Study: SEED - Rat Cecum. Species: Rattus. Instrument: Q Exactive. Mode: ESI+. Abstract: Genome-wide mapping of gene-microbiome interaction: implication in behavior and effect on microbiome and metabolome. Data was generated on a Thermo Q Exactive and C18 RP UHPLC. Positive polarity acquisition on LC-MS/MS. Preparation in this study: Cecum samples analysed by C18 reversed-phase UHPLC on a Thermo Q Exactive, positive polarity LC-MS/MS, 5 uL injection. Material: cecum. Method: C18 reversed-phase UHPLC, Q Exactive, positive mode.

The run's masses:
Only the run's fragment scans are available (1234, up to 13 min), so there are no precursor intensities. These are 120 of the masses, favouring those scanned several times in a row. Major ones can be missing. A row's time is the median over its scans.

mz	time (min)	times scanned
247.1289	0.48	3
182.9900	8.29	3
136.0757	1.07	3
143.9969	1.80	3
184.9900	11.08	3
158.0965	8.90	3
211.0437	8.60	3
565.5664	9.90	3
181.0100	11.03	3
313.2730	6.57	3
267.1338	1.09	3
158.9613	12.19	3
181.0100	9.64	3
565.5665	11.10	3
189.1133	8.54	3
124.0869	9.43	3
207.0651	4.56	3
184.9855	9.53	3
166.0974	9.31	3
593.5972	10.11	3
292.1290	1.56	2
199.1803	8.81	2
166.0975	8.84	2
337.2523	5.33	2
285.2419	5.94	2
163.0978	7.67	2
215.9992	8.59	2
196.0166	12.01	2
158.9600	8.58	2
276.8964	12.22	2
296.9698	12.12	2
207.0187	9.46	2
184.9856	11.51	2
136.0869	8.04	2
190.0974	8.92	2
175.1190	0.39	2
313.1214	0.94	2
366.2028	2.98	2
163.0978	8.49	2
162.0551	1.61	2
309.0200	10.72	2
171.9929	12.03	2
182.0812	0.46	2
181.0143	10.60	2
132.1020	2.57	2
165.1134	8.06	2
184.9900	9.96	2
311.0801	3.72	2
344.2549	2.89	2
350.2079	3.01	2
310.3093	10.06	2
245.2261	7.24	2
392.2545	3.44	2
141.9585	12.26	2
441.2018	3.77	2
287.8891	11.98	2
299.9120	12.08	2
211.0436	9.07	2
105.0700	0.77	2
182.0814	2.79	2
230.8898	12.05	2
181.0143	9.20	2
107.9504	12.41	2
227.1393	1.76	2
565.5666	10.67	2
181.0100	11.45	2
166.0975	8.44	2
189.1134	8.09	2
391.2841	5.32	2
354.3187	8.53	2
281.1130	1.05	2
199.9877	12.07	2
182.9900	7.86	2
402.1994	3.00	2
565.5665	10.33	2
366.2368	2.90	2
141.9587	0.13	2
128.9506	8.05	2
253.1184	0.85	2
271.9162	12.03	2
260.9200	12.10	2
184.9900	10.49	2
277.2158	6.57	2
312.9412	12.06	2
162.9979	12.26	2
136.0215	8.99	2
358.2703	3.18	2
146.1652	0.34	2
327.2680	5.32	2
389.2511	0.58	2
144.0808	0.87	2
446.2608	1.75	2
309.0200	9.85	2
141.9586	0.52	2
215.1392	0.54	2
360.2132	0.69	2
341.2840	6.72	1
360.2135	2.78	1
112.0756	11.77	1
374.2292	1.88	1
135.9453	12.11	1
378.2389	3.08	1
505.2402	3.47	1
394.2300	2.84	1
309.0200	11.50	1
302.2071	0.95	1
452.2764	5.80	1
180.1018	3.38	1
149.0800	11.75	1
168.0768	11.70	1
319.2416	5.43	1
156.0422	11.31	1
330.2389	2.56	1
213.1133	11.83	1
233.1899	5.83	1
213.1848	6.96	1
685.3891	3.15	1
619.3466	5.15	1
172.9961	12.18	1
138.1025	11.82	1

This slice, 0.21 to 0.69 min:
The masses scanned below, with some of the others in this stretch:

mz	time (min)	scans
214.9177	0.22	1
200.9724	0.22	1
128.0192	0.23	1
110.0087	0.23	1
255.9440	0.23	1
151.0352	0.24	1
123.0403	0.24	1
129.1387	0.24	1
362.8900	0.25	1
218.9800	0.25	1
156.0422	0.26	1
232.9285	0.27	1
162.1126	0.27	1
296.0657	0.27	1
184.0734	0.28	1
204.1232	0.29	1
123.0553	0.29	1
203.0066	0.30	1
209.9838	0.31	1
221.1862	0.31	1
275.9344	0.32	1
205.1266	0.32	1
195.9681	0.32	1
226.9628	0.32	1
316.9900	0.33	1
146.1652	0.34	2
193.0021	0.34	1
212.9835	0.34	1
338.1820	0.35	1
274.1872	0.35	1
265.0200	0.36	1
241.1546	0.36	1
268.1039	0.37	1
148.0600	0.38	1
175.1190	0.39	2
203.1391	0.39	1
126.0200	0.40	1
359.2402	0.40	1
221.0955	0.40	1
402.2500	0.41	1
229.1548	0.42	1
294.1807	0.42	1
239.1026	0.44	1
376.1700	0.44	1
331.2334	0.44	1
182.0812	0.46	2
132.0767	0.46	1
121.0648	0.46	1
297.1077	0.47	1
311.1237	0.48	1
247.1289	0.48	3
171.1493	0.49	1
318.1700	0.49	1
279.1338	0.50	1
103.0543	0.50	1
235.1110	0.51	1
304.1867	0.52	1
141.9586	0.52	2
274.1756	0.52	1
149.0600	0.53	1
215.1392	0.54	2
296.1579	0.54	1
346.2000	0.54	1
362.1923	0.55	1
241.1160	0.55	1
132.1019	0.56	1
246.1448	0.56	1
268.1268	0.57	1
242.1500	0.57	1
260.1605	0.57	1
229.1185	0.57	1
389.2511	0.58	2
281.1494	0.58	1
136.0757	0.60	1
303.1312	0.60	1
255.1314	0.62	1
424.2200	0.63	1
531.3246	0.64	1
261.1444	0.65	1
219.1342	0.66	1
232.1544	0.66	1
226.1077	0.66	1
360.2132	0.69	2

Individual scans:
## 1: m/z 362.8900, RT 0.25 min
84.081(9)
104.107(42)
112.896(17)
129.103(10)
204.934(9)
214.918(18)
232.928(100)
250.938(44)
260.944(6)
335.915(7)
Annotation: Reads as inorganic or metal-containing ion. (p = 0.80)

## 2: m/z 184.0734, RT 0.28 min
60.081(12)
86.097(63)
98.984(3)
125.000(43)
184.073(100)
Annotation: The ion is C5H15NO4P+. (p = 1.00).
Ranked candidates for C5H14NO4P [M]+: Phosphocholine, C[N+](C)(C)CCOP(=O)([O-])O: 0.48; not listed: 0.52
Assigned peaks: 60.081 C3H10N+; 86.097 C5H12N+ (H3PO4 lost); 98.984 H4O4P+ (C5H11N lost); 125.000 C2H6O4P+ (C3H9N lost); 184.073 C5H15NO4P+ precursor

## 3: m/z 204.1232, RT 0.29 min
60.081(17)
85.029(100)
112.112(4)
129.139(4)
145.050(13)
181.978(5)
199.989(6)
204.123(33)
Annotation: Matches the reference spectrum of Acetylcarnitine. Formula C9H18NO4, ion [M]+, structure CC(=O)OC(CC(=O)O)C[N+](C)(C)C.
Assigned peaks: 60.081 C3H10N+ protonated trimethylamine; 85.029 C4H5O2+ acylcarnitine marker; 145.050 C6H9O4+ (*CC(CC(=O)O)OC(C)=O); 204.123 C9H18NO4+ precursor

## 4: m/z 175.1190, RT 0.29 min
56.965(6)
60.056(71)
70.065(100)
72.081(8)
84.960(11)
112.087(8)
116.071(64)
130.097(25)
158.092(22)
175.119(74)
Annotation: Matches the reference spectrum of Arginine. Formula C6H14N4O2, ion [M+H]+, structure N=C(N)NCCCC(N)C(=O)O.
Assigned peaks: 70.065 C4H8N+; 72.081 C4H10N+; 112.087 C5H10N3+ (CH5NO2 lost); 116.071 C5H10NO2+ (*CCCC(N)C(=O)O); 130.097 C5H12N3O+ (CH3NO lost); 158.092 C6H12N3O2+ (NH3 lost); 175.119 C6H15N4O2+ precursor

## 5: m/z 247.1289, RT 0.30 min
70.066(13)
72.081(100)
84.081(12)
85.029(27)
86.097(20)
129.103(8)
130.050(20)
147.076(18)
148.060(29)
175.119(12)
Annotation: Likely formula C10H18N2O5 ([M+H]+, ion C10H19N2O5+). (p = 0.96).
Assigned peaks: 70.066 C4H8N+; 72.081 C4H10N+; 84.081 C5H10N+; 85.029 C4H5O2+; 86.097 C5H12N+; 129.103 C6H13N2O+; 130.050 C5H8NO3+; 147.076 C5H11N2O3+; 148.060 C5H10NO4+ (C5H9NO lost)

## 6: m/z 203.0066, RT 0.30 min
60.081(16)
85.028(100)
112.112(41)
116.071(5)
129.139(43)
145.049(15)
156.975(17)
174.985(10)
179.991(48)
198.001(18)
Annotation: Unknown.

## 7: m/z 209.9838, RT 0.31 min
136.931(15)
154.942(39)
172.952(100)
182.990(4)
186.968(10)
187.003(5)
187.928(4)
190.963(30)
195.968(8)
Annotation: Reads as inorganic or metal-containing ion. (p = 0.80)

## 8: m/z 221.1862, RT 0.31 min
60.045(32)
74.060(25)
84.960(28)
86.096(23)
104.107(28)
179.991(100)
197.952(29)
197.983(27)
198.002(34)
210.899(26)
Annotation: By mass alone: 104.107 C5H14NO+, 86.096 C5H12N+, 74.060 C3H8NO+, 60.045 C2H6NO+. Often a marker: 104.107 (choline), 86.096 (leucine or isoleucine immonium); isomers are possible.

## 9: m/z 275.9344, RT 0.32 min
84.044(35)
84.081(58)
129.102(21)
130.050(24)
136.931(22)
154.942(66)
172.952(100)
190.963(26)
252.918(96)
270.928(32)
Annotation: Unassigned.

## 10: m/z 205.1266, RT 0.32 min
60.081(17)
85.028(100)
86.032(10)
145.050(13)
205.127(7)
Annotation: The ion is C9H18NO4+. The selected precursor is its M+1 isotope peak. (p = 0.98)

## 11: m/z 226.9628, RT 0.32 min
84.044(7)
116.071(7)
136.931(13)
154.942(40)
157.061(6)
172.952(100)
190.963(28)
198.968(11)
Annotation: Reads as inorganic or metal-containing ion. (p = 0.80)

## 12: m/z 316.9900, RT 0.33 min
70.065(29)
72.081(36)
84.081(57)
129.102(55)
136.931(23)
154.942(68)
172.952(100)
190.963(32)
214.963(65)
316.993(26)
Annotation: By mass alone: 84.081 C5H10N+, 72.081 C4H10N+, 70.065 C4H8N+. Often a marker: 84.081 (lysine or pipecolate immonium), 70.065 (proline immonium); isomers are possible.

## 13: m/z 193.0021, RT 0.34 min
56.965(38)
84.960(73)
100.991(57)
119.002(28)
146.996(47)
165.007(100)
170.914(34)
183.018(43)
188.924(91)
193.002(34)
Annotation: Mass differences fit CO to 165.007, CH2O2 to 146.996, C2H2O3 to 119.002.

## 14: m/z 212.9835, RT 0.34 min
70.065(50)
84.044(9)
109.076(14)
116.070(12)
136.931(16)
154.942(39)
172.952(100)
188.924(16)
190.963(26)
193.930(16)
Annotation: Not annotated.

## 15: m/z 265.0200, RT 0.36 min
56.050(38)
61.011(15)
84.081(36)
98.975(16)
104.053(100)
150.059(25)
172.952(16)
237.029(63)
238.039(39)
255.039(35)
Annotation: By mass alone: 56.050 C3H6N+.

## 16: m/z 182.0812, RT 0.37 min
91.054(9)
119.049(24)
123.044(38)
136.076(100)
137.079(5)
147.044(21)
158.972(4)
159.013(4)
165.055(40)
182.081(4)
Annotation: Level 2: Tyrosine | C9H11NO3 | [M+H]+ | NC(Cc1ccc(O)cc1)C(=O)O.
Assigned peaks: 91.054 C7H7+ (C2H5NO3 lost); 119.049 C8H7O+ (CH5NO2 lost); 123.044 C7H7O2+ (C2H5NO lost); 136.076 C8H10NO+ (CH2O2 lost); 147.044 C9H7O2+ (H2O + NH3 lost); 165.055 C9H9O3+ (NH3 lost); 182.081 C9H12NO3+ precursor

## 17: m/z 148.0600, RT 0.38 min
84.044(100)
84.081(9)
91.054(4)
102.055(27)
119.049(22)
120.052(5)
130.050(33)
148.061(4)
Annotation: [M+H]+ of glutamic acid (C5H9NO4); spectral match. NC(CCC(=O)O)C(=O)O.
Assigned peaks: 84.044 C4H6NO+ (CH2O2 + H2O lost); 102.055 C4H8NO2+ (CH2O2 lost); 130.050 C5H8NO3+ (H2O lost); 148.061 C5H10NO4+ precursor

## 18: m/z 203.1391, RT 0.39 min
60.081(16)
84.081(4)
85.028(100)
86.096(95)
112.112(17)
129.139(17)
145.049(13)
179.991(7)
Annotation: The ion is C9H19N2O3+. (p = 1.00).
Assigned peaks: 60.081 C3H10N+; 84.081 C5H10N+; 85.028 C4H5O2+; 86.096 C5H12N+; 112.112 C7H14N+ (C2H5NO3 lost); 129.139 C7H17N2+ (C2H2O3 lost)

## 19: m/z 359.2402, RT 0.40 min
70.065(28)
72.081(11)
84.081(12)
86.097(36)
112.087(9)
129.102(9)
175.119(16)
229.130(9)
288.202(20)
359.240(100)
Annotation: Likely formula C15H30N6O4 ([M+H]+, ion C15H31N6O4+). (p = 0.94).
Assigned peaks: 70.065 C4H8N+; 72.081 C4H10N+; 84.081 C5H10N+; 86.097 C5H12N+; 112.087 C5H10N3+; 129.102 C6H13N2O+; 175.119 C6H15N4O2+; 229.130 C9H17N4O3+; 288.202 C12H26N5O3+ (C3H5NO lost); 359.240 C15H31N6O4+ precursor

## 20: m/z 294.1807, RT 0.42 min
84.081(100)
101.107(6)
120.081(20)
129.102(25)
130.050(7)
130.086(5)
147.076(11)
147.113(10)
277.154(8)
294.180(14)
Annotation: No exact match. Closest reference: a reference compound, NCCCCC(NC(=O)Cc1ccccc1)C(=O)O ([M+H]+ 265.1547), shifted by +29.0265 (+CH3N). So [M+H]+ of C15H23N3O3. The scaffold is a hypothesis.
Assigned peaks: 84.081 C5H10N+; 101.107 C5H13N2+; 120.081 C8H10N+; 129.102 C6H13N2O+; 130.086 C6H12NO2+; 147.113 C6H15N2O2+; 277.154 C15H21N2O3+ (NH3 lost); 294.180 C15H24N3O3+ precursor

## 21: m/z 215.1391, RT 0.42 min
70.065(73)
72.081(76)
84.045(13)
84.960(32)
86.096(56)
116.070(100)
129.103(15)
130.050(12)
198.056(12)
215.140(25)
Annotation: Tentative: Valylproline (C10H18N2O3, [M+H]+), CC(C)C(N)C(=O)N1CCCC1C(=O)O, or a close isomer. The isomer H-Pro-Val-OH (CC(C)C(NC(=O)C1CCCN1)C(=O)O) fits about as well.
Assigned peaks: 70.065 C4H8N+; 72.081 C4H10N+; 84.045 C4H6NO+; 86.096 C5H12N+; 116.070 C5H10NO2+ (C5H9NO lost); 129.103 C6H13N2O+ (C4H6O2 lost); 215.140 C10H19N2O3+ precursor

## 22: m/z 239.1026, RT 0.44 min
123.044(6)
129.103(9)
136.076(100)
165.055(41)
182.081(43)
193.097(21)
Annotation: Level 2: Gly-Tyr | C11H14N2O4 | [M+H]+ | NCC(=O)NC(Cc1ccc(O)cc1)C(=O)O Stereochemistry is not determined.
Assigned peaks: 123.044 C7H7O2+; 136.076 C8H10NO+ tyrosine immonium; 165.055 C9H9O3+ (*C(Cc1ccc(O)cc1)C(=O)O); 182.081 C9H12NO3+ (*NC(Cc1ccc(O)cc1)C(=O)O); 193.097 C10H13N2O2+ (CH2O2 lost)

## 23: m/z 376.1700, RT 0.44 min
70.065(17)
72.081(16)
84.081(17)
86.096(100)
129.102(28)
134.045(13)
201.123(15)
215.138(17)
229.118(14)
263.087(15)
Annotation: Tentatively Ile-Glu-Asp, CCC(C)C(N)C(=O)NC(CCC(=O)O)C(=O)NC(CC(=O)O)C(=O)O or a related isomer (C15H25N3O8, [M+H]+). (p = 0.52).
Ranked candidates for C15H25N3O8 [M+H]+: Ile-Glu-Asp, CCC(C)C(N)C(=O)NC(CCC(=O)O)C(=O)NC(CC(=O)O)C(=O)O: 0.33; Leu-Glu-Asp, CC(C)CC(N)C(=O)NC(CCC(=O)O)C(=O)NC(CC(=O)O)C(=O)O: 0.05; not listed: 0.62
Assigned peaks: 70.065 C4H8N+; 72.081 C4H10N+; 84.081 C5H10N+; 86.096 C5H12N+; 129.102 C6H13N2O+; 134.045 C4H8NO4+; 201.123 C9H17N2O3+; 215.138 C10H19N2O3+; 229.118 C10H17N2O4+; 263.087 C9H15N2O7+

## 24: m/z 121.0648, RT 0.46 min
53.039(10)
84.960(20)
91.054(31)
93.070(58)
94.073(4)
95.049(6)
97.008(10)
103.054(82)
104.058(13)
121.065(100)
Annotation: The ion is C8H9O+. (p = 1.00).
Assigned peaks: 53.039 C4H5+ (C4H4O lost); 91.054 C7H7+ (CH2O lost); 93.070 C7H9+ (CO lost); 95.049 C6H7O+ (C2H2 lost); 103.054 C8H7+ (H2O lost); 121.065 C8H9O+ precursor

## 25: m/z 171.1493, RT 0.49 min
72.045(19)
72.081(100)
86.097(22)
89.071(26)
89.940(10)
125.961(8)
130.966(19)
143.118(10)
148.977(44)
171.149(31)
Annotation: Likely formula C9H18N2O ([M+H]+, ion C9H19N2O+). (p = 0.95).
Assigned peaks: 72.045 C3H6NO+ (C6H13N lost); 72.081 C4H10N+ (C5H9NO lost); 86.097 C5H12N+ (C4H7NO lost); 89.071 C3H9N2O+ (C6H10 lost); 143.118 C7H15N2O+ (C2H4 lost); 171.149 C9H19N2O+ precursor

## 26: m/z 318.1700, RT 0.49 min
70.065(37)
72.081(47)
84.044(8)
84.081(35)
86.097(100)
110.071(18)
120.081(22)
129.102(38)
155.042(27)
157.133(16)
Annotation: By mass alone: 157.133 C8H17N2O+, 129.102 C6H13N2O+, 120.081 C8H10N+, 110.071 C5H8N3+, 86.097 C5H12N+, 84.081 C5H10N+, 84.044 C4H6NO+, 72.081 C4H10N+, 70.065 C4H8N+. Often a marker: 120.081 (phenylalanine immonium), 110.071 (histidine immonium), 86.097 (leucine or isoleucine immonium); isomers are possible.

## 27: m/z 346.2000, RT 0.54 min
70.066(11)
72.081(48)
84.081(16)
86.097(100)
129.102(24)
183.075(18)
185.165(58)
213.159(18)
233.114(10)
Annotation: By mass alone: 129.102 C6H13N2O+, 86.097 C5H12N+, 84.081 C5H10N+, 72.081 C4H10N+, 70.066 C4H8N+. Often a marker: 86.097 (leucine or isoleucine immonium), 84.081 (lysine or pipecolate immonium); isomers are possible.

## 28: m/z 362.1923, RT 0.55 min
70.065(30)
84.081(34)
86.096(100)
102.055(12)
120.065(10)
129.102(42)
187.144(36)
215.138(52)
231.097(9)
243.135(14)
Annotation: Likely formula C15H27N3O7 ([M+H]+, ion C15H28N3O7+). (p = 0.95).
Ranked candidates for C15H27N3O7 [M+H]+: Leu-Glu-Thr, CC(C)CC(N)C(=O)NC(CCC(=O)O)C(=O)NC(C(=O)O)C(C)O: 0.09; Ile-Glu-Thr, CCC(C)C(N)C(=O)NC(CCC(=O)O)C(=O)NC(C(=O)O)C(C)O: 0.05; Leu-Thr-Glu, CC(C)CC(N)C(=O)NC(C(=O)NC(CCC(=O)O)C(=O)O)C(C)O: 0.04; not listed: 0.82
Assigned peaks: 70.065 C4H8N+; 84.081 C5H10N+; 86.096 C5H12N+; 102.055 C4H8NO2+; 120.065 C4H10NO3+; 129.102 C6H13N2O+; 187.144 C9H19N2O2+; 215.138 C10H19N2O3+; 231.097 C9H15N2O5+; 243.135 C11H19N2O4+

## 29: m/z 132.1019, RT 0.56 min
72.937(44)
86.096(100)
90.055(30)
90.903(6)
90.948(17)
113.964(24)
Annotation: Likely formula C6H13NO2 ([M+H]+, ion C6H14NO2+). (p = 0.94).
Ranked candidates for C6H13NO2 [M+H]+: Leucine, CC(C)CC(N)C(=O)O: 0.16; Isoleucine, CCC(C)C(N)C(=O)O: 0.06; not listed: 0.78
Assigned peaks: 86.096 C5H12N+ (CH2O2 lost); 90.055 C3H8NO2+ (C3H6 lost)

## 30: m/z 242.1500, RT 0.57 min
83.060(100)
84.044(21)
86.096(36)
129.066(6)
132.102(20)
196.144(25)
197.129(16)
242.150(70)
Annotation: The ion is C11H20N3O3+. (p = 0.99).
Assigned peaks: 83.060 C4H7N2+; 84.044 C4H6NO+; 86.096 C5H12N+; 129.066 C5H9N2O2+; 132.102 C6H14NO2+; 196.144 C10H18N3O+ (CH2O2 lost); 197.129 C10H17N2O2+ (CH3NO lost); 242.150 C11H20N3O3+ precursor

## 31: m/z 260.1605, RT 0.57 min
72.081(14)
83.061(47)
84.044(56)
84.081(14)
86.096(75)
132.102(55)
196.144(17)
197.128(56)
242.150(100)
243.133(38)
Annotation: Likely formula C11H21N3O4 ([M+H]+, ion C11H22N3O4+). (p = 0.97).
Ranked candidates for C11H21N3O4 [M+H]+: Gln-Ile, CCC(C)C(NC(=O)C(N)CCC(N)=O)C(=O)O: 0.10; Gln-Leu, CC(C)CC(NC(=O)C(N)CCC(N)=O)C(=O)O: 0.06; not listed: 0.84
Assigned peaks: 72.081 C4H10N+; 83.061 C4H7N2+; 84.044 C4H6NO+; 84.081 C5H10N+; 86.096 C5H12N+; 132.102 C6H14NO2+; 196.144 C10H18N3O+ (CH2O2 + H2O lost); 197.128 C10H17N2O2+ (CH5NO2 lost); 242.150 C11H20N3O3+ (H2O lost); 243.133 C11H19N2O4+ (NH3 lost)

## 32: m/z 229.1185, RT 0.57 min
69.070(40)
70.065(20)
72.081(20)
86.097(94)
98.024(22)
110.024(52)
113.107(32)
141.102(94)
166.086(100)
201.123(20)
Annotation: The ion is C10H17N2O4+. (p = 1.00).
Assigned peaks: 69.070 C5H9+; 70.065 C4H8N+; 72.081 C4H10N+; 86.097 C5H12N+; 98.024 C4H4NO2+; 110.024 C5H4NO2+; 113.107 C6H13N2+; 141.102 C7H13N2O+ (C3H4O3 lost); 166.086 C9H12NO2+ (CH5NO2 lost); 201.123 C9H17N2O3+ (CO lost)

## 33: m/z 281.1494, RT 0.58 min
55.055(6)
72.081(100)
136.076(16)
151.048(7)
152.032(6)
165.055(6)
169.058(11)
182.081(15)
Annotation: Level 2: Val-Tyr | C14H20N2O4 | [M+H]+ | O=C(O)C(Cc1ccc(O)cc1)NC(=O)C(N)C(C)C Stereochemistry is not determined.
Assigned peaks: 55.055 C4H7+; 72.081 C4H10N+ valine immonium; 136.076 C8H10NO+ tyrosine immonium; 165.055 C9H9O3+ (*C(Cc1ccc(O)cc1)C(=O)O); 182.081 C9H12NO3+ (*NC(Cc1ccc(O)cc1)C(=O)O)

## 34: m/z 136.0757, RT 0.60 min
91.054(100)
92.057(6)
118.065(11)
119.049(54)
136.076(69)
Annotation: The ion is C8H10NO+. Possibly formed in the source. (p = 1.00).
Assigned peaks: 91.054 C7H7+ (CH3NO lost); 118.065 C8H8N+ (H2O lost); 119.049 C8H7O+ (NH3 lost); 136.076 C8H10NO+ precursor

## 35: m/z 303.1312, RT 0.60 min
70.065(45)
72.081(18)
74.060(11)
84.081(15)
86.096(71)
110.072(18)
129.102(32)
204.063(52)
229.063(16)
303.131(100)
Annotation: Comes out with scan 33, and together they fit one molecule, C14H20N2O4, as [M+H]+ there and [M+Na]+ here. Tentatively Val-Tyr, CC(C)C(N)C(=O)NC(Cc1ccc(O)cc1)C(=O)O or a related isomer (C14H20N2O4, [M+Na]+). (p = 0.60). Class: Carboxylic acids and derivatives. Another ion of the same compound would help confirm this.
Assigned peaks: 70.065 C4H8N+; 72.081 C4H10N+; 74.060 C3H8NO+; 84.081 C5H10N+; 86.096 C5H12N+; 129.102 C6H13N2O+; 204.063 C9H11NNaO3+ (C5H9NO lost); 303.131 C14H20N2NaO4+ precursor

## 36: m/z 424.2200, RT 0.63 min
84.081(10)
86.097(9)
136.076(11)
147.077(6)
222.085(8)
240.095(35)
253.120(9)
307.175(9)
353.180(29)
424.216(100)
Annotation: By mass alone: 147.077 C5H11N2O3+, 136.076 C8H10NO+, 86.097 C5H12N+, 84.081 C5H10N+. Often a marker: 136.076 (tyrosine immonium), 86.097 (leucine or isoleucine immonium), 84.081 (lysine or pipecolate immonium); isomers are possible.

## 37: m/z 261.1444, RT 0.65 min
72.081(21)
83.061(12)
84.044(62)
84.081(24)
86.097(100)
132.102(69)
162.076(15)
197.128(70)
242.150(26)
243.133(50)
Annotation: Likely formula C11H20N2O5 ([M+H]+, ion C11H21N2O5+). (p = 0.97).
Ranked candidates for C11H20N2O5 [M+H]+: glutamylisoleucine, CCC(C)C(NC(=O)C(N)CCC(=O)O)C(=O)O: 0.43; Glu-Leu, CC(C)CC(NC(=O)C(N)CCC(=O)O)C(=O)O: 0.03; gamma-Glu-Ile, CCC(C)C(NC(=O)CCC(N)C(=O)O)C(=O)O: 0.03; not listed: 0.51
Assigned peaks: 72.081 C4H10N+; 83.061 C4H7N2+; 84.044 C4H6NO+; 84.081 C5H10N+; 86.097 C5H12N+; 132.102 C6H14NO2+; 162.076 C6H12NO4+ (C5H9NO lost); 197.128 C10H17N2O2+ (CH2O2 + H2O lost); 243.133 C11H19N2O4+ (H2O lost)

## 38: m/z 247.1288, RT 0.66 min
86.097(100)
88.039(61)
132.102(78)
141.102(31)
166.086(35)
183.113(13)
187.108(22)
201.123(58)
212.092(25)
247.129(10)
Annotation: [M+H]+ of aspartylleucine (C10H18N2O5); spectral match. CC(C)CC(NC(=O)C(N)CC(=O)O)C(=O)O Stereochemistry is not determined.
Assigned peaks: 86.097 C5H12N+; 88.039 C3H6NO2+; 132.102 C6H14NO2+; 141.102 C7H13N2O+; 166.086 C9H12NO2+; 183.113 C9H15N2O2+ (CH2O2 + H2O lost); 187.108 C8H15N2O3+ (C2H4O2 lost); 201.123 C9H17N2O3+ (CH2O2 lost); 212.092 C10H14NO4+ (H2O + NH3 lost); 247.129 C10H19N2O5+ precursor

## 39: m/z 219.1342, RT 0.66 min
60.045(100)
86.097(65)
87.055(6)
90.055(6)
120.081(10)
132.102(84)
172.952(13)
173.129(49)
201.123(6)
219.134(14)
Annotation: Serylleucine, C9H18N2O4, [M+H]+, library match (level 2). SMILES CC(C)CC(NC(=O)C(N)CO)C(=O)O A positional isomer or stereoisomer could give the same spectrum.
Assigned peaks: 60.045 C2H6NO+; 86.097 C5H12N+; 87.055 C3H7N2O+; 90.055 C3H8NO2+; 132.102 C6H14NO2+ (C3H5NO2 lost); 173.129 C8H17N2O2+ (CH2O2 lost); 201.123 C9H17N2O3+ (H2O lost); 219.134 C9H19N2O4+ precursor

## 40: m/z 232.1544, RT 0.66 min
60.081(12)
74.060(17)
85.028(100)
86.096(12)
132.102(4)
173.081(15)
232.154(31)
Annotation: [M]+ of CAR 4:0, C11H22NO4; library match, given at the level the spectrum supports.
Assigned peaks: 60.081 C3H10N+; 85.028 C4H5O2+; 173.081 C8H13O4+ (C3H9N lost); 232.154 C11H22NO4+ precursor

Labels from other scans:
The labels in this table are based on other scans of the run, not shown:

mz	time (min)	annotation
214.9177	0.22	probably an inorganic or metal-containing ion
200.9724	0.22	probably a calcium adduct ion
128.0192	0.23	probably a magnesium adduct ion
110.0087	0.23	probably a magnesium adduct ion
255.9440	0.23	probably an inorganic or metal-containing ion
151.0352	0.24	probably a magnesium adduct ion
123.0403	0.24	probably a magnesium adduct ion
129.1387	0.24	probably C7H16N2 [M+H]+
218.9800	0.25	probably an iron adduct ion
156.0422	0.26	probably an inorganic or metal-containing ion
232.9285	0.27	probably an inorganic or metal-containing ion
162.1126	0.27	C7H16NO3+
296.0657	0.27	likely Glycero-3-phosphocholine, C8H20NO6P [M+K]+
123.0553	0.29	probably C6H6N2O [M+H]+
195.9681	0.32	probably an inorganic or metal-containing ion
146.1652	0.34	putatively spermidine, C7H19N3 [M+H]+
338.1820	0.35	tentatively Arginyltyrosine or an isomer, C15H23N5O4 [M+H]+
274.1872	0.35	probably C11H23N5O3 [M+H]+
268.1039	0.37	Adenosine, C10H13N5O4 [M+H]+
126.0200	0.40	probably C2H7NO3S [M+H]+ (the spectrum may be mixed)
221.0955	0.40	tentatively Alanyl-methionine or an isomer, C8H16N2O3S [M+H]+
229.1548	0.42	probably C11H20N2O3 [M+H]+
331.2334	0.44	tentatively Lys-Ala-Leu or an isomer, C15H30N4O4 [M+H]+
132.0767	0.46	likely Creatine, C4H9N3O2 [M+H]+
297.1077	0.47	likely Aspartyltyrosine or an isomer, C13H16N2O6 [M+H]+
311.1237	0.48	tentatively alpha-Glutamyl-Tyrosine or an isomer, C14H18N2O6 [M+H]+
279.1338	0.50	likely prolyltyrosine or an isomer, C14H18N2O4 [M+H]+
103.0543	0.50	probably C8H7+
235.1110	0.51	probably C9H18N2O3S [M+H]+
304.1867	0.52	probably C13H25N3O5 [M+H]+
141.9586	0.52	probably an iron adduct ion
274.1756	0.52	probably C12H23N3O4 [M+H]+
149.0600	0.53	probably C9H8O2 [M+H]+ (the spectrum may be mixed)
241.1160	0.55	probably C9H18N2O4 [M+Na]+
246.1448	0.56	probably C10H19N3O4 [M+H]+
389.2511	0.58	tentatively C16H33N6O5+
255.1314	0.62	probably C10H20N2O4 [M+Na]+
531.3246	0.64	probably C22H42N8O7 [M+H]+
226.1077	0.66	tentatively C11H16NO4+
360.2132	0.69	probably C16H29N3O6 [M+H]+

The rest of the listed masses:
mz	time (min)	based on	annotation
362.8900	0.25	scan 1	probably an inorganic or metal-containing ion
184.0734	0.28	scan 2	C5H15NO4P+
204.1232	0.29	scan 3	putatively Acetylcarnitine, C9H18NO4 [M]+
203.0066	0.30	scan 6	not assigned
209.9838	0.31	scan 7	probably an inorganic or metal-containing ion
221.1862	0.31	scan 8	not assigned
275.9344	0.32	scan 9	not assigned
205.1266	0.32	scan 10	perhaps an isotope peak of C9H18NO4+
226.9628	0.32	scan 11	probably an inorganic or metal-containing ion
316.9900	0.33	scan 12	not assigned
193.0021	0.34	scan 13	not assigned
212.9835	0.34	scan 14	not assigned
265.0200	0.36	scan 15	not assigned
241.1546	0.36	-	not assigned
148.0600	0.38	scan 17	putatively glutamic acid, C5H9NO4 [M+H]+
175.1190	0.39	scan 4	putatively Arginine, C6H14N4O2 [M+H]+
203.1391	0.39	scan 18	C9H19N2O3+
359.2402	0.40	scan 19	probably C15H30N6O4 [M+H]+
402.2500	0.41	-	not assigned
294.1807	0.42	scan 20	probably C15H23N3O3 [M+H]+
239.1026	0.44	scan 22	putatively Gly-Tyr, C11H14N2O4 [M+H]+
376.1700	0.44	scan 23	tentatively Ile-Glu-Asp or an isomer, C15H25N3O8 [M+H]+
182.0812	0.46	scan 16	putatively Tyrosine, C9H11NO3 [M+H]+
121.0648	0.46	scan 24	C8H9O+
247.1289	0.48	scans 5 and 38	putatively aspartylleucine or an isomer, C10H18N2O5 [M+H]+
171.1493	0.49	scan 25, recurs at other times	probably C9H18N2O [M+H]+ (perhaps background, or a peak's tail)
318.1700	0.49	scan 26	not assigned
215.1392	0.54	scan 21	tentatively Valylproline or an isomer, C10H18N2O3 [M+H]+
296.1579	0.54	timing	probably [M+Na]+ of the molecule that gives 274.1756 (C12H23N3O4)
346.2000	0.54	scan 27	not assigned
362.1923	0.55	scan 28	probably C15H27N3O7 [M+H]+
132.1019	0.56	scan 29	probably C6H13NO2 [M+H]+
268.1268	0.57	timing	probably [M+Na]+ of the molecule that gives 246.1448 (C10H19N3O4)
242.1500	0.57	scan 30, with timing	probably [M+H-H2O]+ of the molecule that gives 260.1605 (C11H21N3O4)
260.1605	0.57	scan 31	probably C11H21N3O4 [M+H]+
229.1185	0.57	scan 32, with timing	probably [M+H-NH3]+ of the molecule that gives 246.1448 (C10H19N3O4)
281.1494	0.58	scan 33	putatively Val-Tyr, C14H20N2O4 [M+H]+
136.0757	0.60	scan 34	C8H10NO+
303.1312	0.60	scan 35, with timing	probably [M+Na]+ of the molecule that gives 281.1494 (putatively Val-Tyr)
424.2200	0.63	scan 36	not assigned
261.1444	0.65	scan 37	probably C11H20N2O5 [M+H]+
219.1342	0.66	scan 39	putatively Serylleucine or an isomer, C9H18N2O4 [M+H]+
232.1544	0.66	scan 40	putatively CAR 4:0, C11H22NO4 [M]+

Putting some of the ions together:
- At 0.52 min, 2 masses probably come from one molecule, C12H23N3O4: 274.1756 [M+H]+ and 296.1579 [M+Na]+.
- At 0.56 min, 3 masses probably come from one molecule, C10H19N3O4: 246.1448 [M+H]+, 268.1268 [M+Na]+ and 229.1185 [M+H-NH3]+.
- At 0.57 min, 2 masses probably come from one molecule, C11H21N3O4: 260.1605 [M+H]+ and 242.1500 [M+H-H2O]+.
- At 0.58 min, 2 masses probably come from one molecule, putatively Val-Tyr (C14H20N2O4): 281.1494 [M+H]+ and 303.1312 [M+Na]+.